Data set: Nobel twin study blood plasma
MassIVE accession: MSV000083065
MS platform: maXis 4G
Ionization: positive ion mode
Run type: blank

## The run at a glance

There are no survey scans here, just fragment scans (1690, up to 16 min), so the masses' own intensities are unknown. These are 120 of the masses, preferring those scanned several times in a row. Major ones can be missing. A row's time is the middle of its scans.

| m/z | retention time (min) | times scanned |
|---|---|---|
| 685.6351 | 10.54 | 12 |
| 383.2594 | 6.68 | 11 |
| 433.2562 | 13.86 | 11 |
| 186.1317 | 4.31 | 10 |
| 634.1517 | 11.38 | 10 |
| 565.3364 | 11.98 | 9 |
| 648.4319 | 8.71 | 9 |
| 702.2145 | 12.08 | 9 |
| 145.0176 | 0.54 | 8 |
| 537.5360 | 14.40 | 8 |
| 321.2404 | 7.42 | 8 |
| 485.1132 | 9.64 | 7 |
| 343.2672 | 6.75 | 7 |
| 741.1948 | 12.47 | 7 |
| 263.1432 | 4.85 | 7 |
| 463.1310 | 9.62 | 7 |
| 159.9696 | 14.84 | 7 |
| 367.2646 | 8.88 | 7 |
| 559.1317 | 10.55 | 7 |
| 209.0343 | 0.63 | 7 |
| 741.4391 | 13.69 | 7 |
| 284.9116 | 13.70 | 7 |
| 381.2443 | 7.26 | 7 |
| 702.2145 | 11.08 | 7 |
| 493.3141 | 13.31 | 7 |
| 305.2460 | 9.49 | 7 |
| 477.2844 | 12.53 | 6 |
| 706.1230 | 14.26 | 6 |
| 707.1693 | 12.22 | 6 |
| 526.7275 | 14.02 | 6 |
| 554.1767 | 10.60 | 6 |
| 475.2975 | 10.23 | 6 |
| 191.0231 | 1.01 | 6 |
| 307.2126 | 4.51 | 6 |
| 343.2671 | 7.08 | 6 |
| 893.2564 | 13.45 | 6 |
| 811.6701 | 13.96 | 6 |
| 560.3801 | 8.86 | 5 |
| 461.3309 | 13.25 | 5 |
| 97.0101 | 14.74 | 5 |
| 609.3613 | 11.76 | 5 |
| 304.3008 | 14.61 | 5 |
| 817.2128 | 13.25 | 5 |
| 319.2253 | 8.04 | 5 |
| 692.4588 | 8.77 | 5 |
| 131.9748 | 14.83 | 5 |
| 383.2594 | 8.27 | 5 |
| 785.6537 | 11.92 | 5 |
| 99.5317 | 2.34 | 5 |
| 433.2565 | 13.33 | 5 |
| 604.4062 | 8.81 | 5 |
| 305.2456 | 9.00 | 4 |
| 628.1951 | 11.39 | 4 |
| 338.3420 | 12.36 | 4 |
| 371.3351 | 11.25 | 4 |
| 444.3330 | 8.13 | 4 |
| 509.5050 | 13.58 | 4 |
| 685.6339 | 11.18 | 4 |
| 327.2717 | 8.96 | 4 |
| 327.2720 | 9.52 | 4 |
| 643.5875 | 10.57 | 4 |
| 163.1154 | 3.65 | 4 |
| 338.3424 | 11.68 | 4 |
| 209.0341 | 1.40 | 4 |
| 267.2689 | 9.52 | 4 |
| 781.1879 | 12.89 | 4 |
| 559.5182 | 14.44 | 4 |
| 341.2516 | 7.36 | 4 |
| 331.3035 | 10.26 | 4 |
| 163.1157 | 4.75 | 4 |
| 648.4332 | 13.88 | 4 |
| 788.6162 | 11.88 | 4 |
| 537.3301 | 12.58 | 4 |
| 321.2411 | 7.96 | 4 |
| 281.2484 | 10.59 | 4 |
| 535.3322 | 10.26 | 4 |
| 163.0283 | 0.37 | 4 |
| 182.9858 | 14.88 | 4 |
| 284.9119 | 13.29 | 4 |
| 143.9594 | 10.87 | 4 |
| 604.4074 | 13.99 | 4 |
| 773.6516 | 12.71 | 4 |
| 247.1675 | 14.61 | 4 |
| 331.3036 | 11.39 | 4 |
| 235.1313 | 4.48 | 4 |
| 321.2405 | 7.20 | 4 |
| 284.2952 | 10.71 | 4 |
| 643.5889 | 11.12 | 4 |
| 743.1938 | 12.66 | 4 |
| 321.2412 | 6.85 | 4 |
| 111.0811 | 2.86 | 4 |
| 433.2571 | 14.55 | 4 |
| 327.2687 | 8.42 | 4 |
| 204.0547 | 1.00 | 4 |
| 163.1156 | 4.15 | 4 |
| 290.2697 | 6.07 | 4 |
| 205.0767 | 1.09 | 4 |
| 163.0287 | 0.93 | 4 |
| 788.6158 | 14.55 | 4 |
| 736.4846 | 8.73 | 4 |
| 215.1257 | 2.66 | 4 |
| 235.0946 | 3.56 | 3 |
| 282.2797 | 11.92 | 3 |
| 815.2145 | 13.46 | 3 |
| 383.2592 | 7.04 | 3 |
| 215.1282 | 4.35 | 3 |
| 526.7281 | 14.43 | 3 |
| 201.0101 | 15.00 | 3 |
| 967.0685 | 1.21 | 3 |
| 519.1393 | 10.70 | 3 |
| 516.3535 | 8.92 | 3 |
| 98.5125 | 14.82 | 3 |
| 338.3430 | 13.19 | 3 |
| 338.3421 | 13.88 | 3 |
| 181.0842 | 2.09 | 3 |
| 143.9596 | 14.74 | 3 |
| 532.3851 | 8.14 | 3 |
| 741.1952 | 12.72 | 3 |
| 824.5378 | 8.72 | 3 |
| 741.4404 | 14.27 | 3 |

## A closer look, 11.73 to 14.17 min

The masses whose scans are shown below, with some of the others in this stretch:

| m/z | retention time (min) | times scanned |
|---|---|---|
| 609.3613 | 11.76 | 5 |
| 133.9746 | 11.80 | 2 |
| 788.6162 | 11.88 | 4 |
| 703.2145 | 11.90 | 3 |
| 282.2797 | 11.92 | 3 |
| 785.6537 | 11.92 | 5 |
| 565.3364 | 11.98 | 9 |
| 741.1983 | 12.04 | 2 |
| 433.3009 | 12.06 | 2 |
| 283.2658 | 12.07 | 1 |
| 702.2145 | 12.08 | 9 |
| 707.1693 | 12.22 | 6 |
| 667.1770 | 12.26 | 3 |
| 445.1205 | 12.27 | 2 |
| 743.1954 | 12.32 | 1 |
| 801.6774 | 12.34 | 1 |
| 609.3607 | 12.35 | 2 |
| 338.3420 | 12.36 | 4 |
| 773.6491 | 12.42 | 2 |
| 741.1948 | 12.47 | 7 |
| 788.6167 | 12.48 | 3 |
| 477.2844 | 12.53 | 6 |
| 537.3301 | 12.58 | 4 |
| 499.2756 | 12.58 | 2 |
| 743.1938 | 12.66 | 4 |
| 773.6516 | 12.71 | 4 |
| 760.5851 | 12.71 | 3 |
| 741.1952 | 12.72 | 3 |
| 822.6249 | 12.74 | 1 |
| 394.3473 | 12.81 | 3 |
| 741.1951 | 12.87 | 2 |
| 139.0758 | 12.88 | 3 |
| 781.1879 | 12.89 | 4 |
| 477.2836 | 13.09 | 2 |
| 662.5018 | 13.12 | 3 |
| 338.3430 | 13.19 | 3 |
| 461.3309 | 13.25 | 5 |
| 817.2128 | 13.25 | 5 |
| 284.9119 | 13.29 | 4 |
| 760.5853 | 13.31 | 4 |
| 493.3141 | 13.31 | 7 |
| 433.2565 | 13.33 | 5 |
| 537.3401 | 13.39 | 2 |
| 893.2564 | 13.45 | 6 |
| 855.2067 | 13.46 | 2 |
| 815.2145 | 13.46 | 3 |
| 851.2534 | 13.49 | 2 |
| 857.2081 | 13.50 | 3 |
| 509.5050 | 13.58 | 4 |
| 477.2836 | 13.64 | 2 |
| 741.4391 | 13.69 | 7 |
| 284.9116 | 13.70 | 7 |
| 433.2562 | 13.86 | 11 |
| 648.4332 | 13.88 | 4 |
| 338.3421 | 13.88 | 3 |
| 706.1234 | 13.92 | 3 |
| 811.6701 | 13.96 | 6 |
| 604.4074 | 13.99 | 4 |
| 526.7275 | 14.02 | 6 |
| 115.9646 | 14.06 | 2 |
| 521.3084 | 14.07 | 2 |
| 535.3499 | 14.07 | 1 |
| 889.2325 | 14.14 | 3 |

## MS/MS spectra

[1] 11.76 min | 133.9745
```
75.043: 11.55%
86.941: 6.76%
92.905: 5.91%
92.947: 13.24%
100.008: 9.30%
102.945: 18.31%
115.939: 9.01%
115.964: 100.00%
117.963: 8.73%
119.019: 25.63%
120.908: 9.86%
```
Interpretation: Reads as inorganic or metal-containing ion.

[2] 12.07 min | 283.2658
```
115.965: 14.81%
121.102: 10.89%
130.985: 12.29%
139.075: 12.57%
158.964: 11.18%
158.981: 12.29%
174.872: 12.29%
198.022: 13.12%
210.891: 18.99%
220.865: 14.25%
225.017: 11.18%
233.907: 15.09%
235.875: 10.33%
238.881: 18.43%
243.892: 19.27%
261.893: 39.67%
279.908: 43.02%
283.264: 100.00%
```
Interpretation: No confident match or formula.

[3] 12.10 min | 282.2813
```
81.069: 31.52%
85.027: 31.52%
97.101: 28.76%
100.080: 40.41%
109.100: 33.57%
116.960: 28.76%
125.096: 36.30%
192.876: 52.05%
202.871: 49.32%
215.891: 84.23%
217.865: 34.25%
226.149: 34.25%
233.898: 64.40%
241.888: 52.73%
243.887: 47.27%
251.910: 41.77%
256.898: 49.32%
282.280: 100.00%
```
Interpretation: Low-mass fragments fit 81.069 C6H9+.

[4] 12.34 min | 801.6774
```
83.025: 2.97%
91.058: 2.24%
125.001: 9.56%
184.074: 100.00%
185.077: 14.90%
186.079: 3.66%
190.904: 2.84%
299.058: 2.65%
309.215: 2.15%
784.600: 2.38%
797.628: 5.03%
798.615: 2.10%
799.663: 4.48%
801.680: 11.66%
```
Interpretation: Ion formula probably C46H92N2O6P+. What was isolated is the M+2 isotope of that ion.

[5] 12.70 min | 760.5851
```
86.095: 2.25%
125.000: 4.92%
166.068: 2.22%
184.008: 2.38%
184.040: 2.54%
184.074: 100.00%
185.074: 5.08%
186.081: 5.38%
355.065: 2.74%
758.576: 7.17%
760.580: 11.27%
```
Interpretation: Level 3: PC 34:1 | C42H82NO8P | [M+H]+.
Annotated peaks:
  m/z 760.580 C42H83NO8P+ precursor
  m/z 184.074 C5H15NO4P+
  m/z 125.000 C2H6O4P+

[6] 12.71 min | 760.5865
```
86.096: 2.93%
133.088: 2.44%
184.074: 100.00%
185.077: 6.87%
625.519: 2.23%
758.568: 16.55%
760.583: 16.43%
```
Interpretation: PC 34:1, C42H82NO8P, [M+H]+; phosphatidylcholine by its class-specific fragments. Only the total of carbons and double bonds is known.

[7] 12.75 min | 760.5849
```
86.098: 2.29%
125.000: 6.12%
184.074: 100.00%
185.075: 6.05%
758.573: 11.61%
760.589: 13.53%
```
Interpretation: Level 3: PC 34:1 | C42H82NO8P | [M+H]+. Sum composition; the individual chains are not resolved.
Annotated peaks:
  m/z 760.589 C42H83NO8P+ precursor
  m/z 184.074 C5H15NO4P+
  m/z 125.000 C2H6O4P+

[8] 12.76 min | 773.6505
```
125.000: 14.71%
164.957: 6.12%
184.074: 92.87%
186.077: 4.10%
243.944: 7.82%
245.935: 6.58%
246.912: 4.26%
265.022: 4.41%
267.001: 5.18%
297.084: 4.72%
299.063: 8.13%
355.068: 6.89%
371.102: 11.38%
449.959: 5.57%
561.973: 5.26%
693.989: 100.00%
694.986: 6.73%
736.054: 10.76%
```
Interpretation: SM 39:1;O2, C44H89N2O6P, [M+H]+; sphingomyelin by its class-specific fragments. Sum composition; the individual chains are not resolved.
Annotated peaks:
  m/z 184.074 C5H15NO4P+
  m/z 125.000 C2H6O4P+

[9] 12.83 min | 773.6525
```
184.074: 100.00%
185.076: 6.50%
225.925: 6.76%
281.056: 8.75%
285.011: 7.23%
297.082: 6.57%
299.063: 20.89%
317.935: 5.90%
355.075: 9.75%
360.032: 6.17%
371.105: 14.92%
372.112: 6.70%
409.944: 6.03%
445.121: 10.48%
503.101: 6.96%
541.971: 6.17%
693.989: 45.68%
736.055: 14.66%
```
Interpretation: [M+H]+ of SM 39:1;O2, C44H89N2O6P (rule-based lipid annotation).
Annotated peaks:
  m/z 184.074 C5H15NO4P+

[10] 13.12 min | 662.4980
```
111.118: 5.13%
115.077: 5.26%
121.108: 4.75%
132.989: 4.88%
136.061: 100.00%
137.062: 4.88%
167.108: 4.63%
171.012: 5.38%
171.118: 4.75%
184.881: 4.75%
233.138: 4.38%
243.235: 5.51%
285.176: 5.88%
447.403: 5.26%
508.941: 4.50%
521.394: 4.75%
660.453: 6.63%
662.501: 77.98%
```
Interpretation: Ion formula probably C40H64N5O3+. A better scan would help confirm this.
Ranked candidates for C40H63N5O3 [M+H]+:
  adenosylhopane, CC(CCC1OC(n2cnc3c(N)ncnc32)C(O)C1O)C1CCC2(C)C1CCC1(C)C2CCC2C3(C)CCCC(C)(C)C3CCC21C: 0.24
  CC(CCC1OC(n2cnc3c(N)ncnc32)C(O)C1O)C1CC2CCC3(C)C(CCC4C5(C)CCCC(C)(C)C5CCC43C)C2(C)C1: 0.13
  something else: 0.63
Annotated peaks:
  m/z 662.501 C40H64N5O3+ precursor
  m/z 136.061 C5H6N5+

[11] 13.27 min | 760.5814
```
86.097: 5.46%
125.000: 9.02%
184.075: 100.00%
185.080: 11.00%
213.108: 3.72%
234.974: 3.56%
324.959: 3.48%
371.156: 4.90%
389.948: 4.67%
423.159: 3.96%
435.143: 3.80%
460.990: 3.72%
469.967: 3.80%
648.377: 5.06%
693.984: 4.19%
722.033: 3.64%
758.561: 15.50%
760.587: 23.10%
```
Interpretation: Likely the lipid PC 34:1 (C42H82NO8P, [M+H]+).
Annotated peaks:
  m/z 760.587 C42H83NO8P+ precursor
  m/z 184.075 C12H10NO+
  m/z 125.000 C2H6O4P+
  m/z 86.097 C5H12N+

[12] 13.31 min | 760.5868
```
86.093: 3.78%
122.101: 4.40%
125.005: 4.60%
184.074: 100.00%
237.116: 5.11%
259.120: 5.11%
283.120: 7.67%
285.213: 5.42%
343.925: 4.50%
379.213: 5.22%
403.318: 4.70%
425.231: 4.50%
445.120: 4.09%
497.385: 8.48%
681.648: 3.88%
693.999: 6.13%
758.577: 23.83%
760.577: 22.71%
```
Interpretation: Fragments are those of a phosphatidylcholine. Mass fits PC 34:1, C42H82NO8P, as [M+H]+. Only the total of carbons and double bonds is known.
Annotated peaks:
  m/z 760.577 C42H83NO8P+ precursor
  m/z 425.231 C19H38O8P+
  m/z 184.074 C5H15NO4P+

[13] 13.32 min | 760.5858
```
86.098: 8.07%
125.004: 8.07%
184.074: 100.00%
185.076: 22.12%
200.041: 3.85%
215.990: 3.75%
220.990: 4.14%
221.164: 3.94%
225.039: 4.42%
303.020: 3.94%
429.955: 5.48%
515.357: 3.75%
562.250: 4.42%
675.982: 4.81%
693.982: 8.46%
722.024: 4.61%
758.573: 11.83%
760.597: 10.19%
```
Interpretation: phosphatidylcholine; PC 34:1; C42H82NO8P; [M+H]+.
Annotated peaks:
  m/z 184.074 C5H15NO4P+

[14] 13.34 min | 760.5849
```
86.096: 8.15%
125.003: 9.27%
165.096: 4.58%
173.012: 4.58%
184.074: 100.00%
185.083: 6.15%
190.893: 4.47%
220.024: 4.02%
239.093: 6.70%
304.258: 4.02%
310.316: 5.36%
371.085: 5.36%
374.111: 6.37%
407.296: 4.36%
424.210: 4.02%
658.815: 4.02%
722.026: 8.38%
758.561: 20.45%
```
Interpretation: Fragments are those of a phosphatidylcholine. Mass fits PC 34:1, C42H82NO8P, as [M+H]+. Sum composition; the individual chains are not resolved.
Annotated peaks:
  m/z 424.210 C18H35NO8P+
  m/z 407.296 C28H39O2+
  m/z 184.074 C5H15NO4P+
  m/z 86.096 C5H12N+

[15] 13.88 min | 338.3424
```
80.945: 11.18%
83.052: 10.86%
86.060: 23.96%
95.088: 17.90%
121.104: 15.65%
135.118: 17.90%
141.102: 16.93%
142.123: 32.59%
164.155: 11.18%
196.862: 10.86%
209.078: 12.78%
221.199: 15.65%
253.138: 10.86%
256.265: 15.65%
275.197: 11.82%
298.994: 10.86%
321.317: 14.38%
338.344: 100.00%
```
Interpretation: Ion formula probably C22H44NO+.

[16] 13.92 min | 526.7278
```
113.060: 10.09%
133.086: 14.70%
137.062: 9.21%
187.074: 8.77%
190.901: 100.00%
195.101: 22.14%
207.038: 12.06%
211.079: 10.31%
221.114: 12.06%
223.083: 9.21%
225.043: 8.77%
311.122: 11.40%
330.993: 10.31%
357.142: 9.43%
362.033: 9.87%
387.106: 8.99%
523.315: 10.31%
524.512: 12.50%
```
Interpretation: Low-mass fragments fit 113.060 C6H9O2+.

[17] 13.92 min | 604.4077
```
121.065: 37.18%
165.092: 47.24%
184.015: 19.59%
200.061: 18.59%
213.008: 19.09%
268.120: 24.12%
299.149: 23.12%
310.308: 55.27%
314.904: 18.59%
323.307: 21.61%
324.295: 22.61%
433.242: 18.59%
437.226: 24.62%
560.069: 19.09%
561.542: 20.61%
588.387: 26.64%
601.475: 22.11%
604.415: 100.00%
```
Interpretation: Low-mass fragments fit 165.092 C10H13O2+, 121.065 C8H9O+.

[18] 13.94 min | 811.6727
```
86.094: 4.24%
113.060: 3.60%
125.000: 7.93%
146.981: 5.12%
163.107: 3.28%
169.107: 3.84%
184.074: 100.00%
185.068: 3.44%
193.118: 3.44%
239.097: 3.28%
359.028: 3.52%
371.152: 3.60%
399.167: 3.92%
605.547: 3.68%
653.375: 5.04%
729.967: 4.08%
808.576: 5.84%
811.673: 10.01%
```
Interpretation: Ion formula probably C47H92N2O6P+.
Annotated peaks:
  m/z 811.673 C47H92N2O6P+ precursor
  m/z 184.074 C5H15NO4P+
  m/z 125.000 C2H6O4P+

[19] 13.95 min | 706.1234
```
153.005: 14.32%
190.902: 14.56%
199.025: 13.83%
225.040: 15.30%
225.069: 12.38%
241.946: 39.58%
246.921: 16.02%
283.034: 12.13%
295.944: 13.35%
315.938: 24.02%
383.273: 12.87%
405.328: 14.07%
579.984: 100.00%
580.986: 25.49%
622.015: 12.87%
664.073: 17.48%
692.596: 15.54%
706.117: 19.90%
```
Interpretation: Best formula C31H36BrF2NO8 as [M+K]+; not identified further.
Annotated peaks:
  m/z 706.117 C31H36BrF2KNO8+ precursor
  m/z 664.073 C28H30BrF2KNO8+ loss of C3H6
  m/z 579.984 C22H18BrF2KNO8+
  m/z 295.944 C10H10BrKO3+•
  m/z 246.921 C8H2BrF2O2+

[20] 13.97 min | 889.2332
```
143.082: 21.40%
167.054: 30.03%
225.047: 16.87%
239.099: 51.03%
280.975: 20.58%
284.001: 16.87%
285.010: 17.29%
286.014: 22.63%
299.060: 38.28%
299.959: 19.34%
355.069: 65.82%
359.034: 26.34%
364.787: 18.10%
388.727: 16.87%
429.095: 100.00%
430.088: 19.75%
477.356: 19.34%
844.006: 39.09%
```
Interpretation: Reads as siloxane background ion. A better scan would help confirm this.

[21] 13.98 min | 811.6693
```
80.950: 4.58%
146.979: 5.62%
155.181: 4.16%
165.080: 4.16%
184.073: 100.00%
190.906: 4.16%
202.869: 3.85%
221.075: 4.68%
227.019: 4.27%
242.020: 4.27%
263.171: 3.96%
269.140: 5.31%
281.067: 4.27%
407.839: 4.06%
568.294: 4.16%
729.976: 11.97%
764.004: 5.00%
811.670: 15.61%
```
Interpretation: C47H92N2O6P+; most likely C47H91N2O6P as [M+H]+. No structure assigned.
Annotated peaks:
  m/z 811.670 C47H92N2O6P+ precursor
  m/z 242.020 C9H9NO5P+
  m/z 184.073 C5H15NO4P+

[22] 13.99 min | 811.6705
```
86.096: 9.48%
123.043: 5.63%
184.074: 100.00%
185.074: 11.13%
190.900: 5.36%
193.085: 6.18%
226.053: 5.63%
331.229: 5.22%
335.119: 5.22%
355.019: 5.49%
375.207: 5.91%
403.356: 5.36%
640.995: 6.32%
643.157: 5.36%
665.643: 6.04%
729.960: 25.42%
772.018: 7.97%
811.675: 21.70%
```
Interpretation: Fragments are those of a sphingomyelin. Mass fits SM 42:3;O2, C47H91N2O6P, as [M+H]+. Only the total of carbons and double bonds is known.
Annotated peaks:
  m/z 811.675 C47H92N2O6P+ precursor
  m/z 403.356 C27H47O2+
  m/z 193.085 C11H13O3+
  m/z 184.074 C5H15NO4P+
  m/z 123.043 C7H7O2+
  m/z 86.096 C5H12N+

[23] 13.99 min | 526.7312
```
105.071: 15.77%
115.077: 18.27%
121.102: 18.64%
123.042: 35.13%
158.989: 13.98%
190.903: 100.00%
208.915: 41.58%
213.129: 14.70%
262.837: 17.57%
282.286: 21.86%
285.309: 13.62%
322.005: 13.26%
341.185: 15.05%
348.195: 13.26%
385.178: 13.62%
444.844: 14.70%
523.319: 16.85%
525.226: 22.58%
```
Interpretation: Unassigned.

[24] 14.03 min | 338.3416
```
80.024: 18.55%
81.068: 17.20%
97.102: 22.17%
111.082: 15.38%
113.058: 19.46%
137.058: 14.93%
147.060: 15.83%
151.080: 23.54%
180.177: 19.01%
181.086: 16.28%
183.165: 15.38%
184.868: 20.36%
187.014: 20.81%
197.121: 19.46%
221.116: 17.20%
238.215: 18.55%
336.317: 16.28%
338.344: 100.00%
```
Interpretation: Ion formula probably C22H44NO+. A better scan would help confirm this. Much of the strong signal is not assigned to this ion.

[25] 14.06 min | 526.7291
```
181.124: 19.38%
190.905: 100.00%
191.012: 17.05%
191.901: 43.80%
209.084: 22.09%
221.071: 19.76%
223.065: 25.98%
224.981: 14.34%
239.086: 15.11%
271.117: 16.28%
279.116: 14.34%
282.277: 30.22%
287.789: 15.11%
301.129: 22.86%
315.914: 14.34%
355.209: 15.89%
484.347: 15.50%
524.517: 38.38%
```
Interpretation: Unassigned.

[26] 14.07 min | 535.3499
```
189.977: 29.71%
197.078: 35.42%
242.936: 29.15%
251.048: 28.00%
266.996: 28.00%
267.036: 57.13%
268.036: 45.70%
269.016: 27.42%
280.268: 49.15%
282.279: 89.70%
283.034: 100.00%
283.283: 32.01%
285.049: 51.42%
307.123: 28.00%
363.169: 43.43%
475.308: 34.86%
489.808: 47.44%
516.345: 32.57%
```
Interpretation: Ranked ion formulas (unconfirmed): C26H52N2O7P+ 0.11.

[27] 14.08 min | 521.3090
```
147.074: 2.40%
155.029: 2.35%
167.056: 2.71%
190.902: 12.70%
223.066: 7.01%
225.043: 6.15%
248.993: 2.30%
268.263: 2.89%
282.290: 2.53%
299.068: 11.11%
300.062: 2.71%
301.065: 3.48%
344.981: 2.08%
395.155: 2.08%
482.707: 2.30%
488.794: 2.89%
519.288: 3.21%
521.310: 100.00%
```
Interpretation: Reads as siloxane background ion. A better scan would help confirm this.

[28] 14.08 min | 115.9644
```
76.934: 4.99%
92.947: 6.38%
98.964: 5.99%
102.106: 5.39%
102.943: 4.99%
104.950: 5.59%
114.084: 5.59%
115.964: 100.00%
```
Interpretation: Reads as inorganic or metal-containing ion.

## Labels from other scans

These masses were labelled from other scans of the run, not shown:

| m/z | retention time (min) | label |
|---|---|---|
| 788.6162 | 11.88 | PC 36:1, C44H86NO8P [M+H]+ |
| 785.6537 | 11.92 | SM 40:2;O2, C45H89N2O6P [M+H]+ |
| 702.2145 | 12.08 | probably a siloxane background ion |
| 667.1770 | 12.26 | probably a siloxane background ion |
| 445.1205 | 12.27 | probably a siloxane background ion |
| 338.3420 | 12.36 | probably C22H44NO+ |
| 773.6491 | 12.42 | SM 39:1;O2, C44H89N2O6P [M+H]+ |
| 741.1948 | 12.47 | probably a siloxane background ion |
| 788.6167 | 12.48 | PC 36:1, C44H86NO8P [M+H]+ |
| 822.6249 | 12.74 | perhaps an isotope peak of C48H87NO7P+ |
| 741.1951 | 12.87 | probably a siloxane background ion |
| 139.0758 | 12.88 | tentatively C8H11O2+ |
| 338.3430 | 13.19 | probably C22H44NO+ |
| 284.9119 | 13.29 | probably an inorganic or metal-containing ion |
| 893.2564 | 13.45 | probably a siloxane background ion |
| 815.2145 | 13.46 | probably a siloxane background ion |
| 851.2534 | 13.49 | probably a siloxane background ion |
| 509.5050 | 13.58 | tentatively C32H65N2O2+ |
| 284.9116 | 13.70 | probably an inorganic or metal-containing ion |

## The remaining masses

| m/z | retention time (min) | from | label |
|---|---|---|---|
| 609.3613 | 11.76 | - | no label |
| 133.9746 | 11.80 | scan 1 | probably an inorganic or metal-containing ion |
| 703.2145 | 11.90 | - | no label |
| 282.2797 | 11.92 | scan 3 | no label |
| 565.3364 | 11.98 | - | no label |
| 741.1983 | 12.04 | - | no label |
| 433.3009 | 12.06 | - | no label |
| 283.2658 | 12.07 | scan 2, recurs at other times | no label (perhaps background, or a peak's tail) |
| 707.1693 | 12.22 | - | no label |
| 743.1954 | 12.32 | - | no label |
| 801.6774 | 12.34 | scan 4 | perhaps an isotope peak of C46H92N2O6P+ |
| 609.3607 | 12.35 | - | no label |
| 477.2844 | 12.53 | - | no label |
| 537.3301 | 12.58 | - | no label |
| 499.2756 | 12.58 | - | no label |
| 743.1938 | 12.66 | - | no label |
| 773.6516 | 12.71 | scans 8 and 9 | SM 39:1;O2, C44H89N2O6P [M+H]+ |
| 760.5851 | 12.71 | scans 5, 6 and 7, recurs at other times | PC 34:1, C42H82NO8P [M+H]+ (perhaps background, or a peak's tail) |
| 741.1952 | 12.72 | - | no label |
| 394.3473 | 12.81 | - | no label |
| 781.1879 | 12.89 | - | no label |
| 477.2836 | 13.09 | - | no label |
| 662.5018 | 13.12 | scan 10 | tentatively C40H64N5O3+ |
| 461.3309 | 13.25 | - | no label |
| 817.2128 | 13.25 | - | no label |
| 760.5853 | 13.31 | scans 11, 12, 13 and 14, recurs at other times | likely PC 34:1, C42H82NO8P [M+H]+ (perhaps background, or a peak's tail) |
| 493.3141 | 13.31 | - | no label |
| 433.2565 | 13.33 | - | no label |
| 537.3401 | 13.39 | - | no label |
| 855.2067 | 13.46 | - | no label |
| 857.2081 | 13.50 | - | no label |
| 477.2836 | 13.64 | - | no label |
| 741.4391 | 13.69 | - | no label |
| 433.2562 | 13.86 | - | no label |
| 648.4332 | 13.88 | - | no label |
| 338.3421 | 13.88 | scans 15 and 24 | tentatively C22H44NO+ |
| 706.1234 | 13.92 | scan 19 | probably C31H36BrF2NO8 [M+K]+ |
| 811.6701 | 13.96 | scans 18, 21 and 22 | SM 42:3;O2, C47H91N2O6P [M+H]+ |
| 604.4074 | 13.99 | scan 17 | no label |
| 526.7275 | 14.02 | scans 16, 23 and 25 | no label |
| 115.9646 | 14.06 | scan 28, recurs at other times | probably an inorganic or metal-containing ion (perhaps background, or a peak's tail) |
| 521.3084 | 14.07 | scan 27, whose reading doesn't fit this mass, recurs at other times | no label (perhaps background, or a peak's tail) |
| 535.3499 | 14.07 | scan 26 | no label |
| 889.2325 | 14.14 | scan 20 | probably a siloxane background ion |